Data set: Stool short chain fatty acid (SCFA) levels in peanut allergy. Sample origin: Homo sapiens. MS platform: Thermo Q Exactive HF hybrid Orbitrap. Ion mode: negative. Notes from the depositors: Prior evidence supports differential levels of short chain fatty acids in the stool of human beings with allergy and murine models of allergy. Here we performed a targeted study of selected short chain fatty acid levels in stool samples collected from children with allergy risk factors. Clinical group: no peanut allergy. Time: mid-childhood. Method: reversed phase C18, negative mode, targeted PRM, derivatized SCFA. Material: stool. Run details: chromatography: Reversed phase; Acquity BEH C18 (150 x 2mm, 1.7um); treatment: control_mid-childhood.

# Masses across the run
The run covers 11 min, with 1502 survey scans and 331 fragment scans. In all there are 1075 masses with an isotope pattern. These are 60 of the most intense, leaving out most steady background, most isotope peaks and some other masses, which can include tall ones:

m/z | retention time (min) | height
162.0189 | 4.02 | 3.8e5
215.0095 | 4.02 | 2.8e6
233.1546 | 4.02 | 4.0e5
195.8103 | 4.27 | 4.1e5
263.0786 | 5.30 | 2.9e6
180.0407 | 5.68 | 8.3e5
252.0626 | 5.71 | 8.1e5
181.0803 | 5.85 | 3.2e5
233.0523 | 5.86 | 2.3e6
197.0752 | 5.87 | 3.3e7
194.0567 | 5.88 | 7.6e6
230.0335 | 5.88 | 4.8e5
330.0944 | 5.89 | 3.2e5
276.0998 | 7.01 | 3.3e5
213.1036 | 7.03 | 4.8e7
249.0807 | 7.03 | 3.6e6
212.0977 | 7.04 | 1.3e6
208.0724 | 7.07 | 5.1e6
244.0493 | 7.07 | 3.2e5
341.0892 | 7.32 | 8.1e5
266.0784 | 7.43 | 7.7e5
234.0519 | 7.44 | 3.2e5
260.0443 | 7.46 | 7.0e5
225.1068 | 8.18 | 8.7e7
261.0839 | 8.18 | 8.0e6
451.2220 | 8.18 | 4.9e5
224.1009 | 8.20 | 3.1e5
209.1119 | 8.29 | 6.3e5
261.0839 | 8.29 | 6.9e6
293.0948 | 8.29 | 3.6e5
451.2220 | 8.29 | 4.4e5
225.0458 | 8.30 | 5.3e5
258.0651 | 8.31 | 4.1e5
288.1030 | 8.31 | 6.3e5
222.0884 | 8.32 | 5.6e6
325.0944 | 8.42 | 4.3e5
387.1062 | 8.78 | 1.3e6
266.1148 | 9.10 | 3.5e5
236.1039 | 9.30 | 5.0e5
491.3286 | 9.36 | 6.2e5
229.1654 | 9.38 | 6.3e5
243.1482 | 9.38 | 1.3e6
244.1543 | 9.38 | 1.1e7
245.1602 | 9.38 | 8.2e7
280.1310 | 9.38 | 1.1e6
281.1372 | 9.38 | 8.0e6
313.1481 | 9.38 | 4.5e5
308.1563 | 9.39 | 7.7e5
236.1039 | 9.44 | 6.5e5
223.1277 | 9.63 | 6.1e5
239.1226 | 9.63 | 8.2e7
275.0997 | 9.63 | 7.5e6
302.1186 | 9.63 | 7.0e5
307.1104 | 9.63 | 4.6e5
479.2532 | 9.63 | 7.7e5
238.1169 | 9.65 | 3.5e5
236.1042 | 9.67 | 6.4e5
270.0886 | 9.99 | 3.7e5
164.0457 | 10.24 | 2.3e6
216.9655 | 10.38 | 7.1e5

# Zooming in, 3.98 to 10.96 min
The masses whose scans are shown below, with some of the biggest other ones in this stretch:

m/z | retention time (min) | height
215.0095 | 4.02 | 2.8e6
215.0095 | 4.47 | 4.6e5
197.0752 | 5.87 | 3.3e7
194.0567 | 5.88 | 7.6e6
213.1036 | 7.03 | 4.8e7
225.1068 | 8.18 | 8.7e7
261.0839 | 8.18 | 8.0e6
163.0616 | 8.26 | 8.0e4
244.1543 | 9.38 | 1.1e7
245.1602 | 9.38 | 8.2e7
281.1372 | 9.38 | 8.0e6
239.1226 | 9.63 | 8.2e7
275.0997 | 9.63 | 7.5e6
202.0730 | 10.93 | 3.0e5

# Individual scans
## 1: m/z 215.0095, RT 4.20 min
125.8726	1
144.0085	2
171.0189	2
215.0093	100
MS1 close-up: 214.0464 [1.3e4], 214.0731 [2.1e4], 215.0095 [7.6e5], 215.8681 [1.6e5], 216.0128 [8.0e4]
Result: Likely formula C10H4N2O4 ([M-H]-, ion C10H3N2O4-).
Candidates for C10H4N2O4 [M-H]-, with the chance of each: pyrrolo[3,4-f]isoindole-1,3,5,7-tetrone, O=c1[nH]c(=O)c2cc3c(=O)[nH]c(=O)c3cc12 (43%); pyrrolo[3,4-e]isoindole-1,3,6,8-tetrone, O=c1[nH]c(=O)c2c1ccc1c(=O)[nH]c(=O)c12 (8%); [1,3]oxazino[4,5-g][3,1]benzoxazine-4,9-dione, O=c1ocnc2cc3c(=O)ocnc3cc12 (6%); 3,5-diiminofuro[3,4-f][2]benzofuran-1,7-dione, N=c1oc(=O)c2cc3c(=O)oc(=N)c3cc12 (5%); something else (38%)

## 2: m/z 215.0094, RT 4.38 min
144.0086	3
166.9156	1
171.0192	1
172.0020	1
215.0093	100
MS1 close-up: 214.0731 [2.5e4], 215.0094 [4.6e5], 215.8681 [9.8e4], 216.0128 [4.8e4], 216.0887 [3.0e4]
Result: Likely formula C10H4N2O4 ([M-H]-, ion C10H3N2O4-).
Candidates for C10H4N2O4 [M-H]-, with the chance of each: pyrrolo[3,4-f]isoindole-1,3,5,7-tetrone, O=c1[nH]c(=O)c2cc3c(=O)[nH]c(=O)c3cc12 (49%); pyrrolo[3,4-e]isoindole-1,3,6,8-tetrone, O=c1[nH]c(=O)c2c1ccc1c(=O)[nH]c(=O)c12 (11%); 3,5-diiminofuro[3,4-f][2]benzofuran-1,7-dione, N=c1oc(=O)c2cc3c(=O)oc(=N)c3cc12 (4%); something else (36%)

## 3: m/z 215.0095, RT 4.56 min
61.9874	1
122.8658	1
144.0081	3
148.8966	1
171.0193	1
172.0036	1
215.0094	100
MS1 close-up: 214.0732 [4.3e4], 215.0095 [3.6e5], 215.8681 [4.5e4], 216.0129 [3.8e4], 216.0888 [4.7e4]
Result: Composition C10H3N2O4-; not identified further.

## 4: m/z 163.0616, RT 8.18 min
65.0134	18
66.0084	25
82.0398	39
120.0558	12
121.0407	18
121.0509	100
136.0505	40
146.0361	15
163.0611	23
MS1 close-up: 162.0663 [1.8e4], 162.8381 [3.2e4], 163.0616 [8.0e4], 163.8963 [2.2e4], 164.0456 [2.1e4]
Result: Likely formula C7H8N4O ([M-H]-, ion C7H7N4O-).
Peak assignments: 163.0611 C7H7N4O- (precursor); 146.0361 C7H4N3O- (loss of NH3); 136.0505 C6H6N3O- (loss of HCN); 121.0509 C5H5N4- (loss of C2H2O); 121.0407 C6H5N2O- (loss of CH2N2); 120.0558 C6H6N3- (loss of HNCO); 82.0398 C3H4N3- (loss of C4H3NO); 65.0134 C3HN2- (loss of C4H6N2O)
Candidates for C7H8N4O [M-H]-, with the chance of each: 2,5-dimethyl-1H-[1,2,4]triazolo[1,5-a]pyrimidin-7-one, Cc1cc(=O)n2[nH]c(C)nc2n1 (20%); 2-amino-5-methyl-6H-pyrazolo[1,5-a]pyrimidin-7-one, CC1=Nc2cc(N)nn2C(=O)C1 (4%); something else (76%)

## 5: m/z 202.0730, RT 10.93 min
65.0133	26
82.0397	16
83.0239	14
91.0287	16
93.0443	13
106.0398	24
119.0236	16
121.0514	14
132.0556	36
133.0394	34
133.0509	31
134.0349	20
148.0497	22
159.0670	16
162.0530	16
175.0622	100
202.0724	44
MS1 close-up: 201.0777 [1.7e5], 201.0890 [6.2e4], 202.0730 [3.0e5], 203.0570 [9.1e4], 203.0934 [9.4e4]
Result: Likely formula C9H9N5O ([M-H]-, ion C9H8N5O-).
Peak assignments: 202.0724 C9H8N5O- (precursor); 175.0622 C8H7N4O- (loss of HCN); 159.0670 C8H7N4- (loss of HNCO); 134.0349 C6H4N3O- (loss of C3H4N2); 133.0509 C6H5N4- (loss of C3H3NO); 133.0394 C7H5N2O- (loss of C2H3N3); 132.0556 C7H6N3- (loss of C2H2N2O); 121.0514 C5H5N4- (loss of C4H3NO); 106.0398 C5H4N3- (loss of C4H4N2O); 83.0239 C3H3N2O- (loss of C6H5N3); 65.0133 C3HN2- (loss of C6H7N3O)

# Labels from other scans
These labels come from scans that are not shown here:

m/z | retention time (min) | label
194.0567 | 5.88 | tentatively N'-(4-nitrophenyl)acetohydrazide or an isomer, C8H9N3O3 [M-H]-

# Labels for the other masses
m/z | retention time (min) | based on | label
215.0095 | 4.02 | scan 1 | probably C10H4N2O4 [M-H]-
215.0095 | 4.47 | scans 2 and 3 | probably C10H4N2O4 [M-H]-
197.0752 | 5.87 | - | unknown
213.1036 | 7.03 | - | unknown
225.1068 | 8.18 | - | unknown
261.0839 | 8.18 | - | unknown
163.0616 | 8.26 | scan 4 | probably C7H8N4O [M-H]-
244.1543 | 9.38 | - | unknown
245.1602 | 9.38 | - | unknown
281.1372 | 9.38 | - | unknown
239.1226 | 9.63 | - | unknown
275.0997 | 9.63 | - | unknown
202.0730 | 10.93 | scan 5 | probably C9H9N5O [M-H]-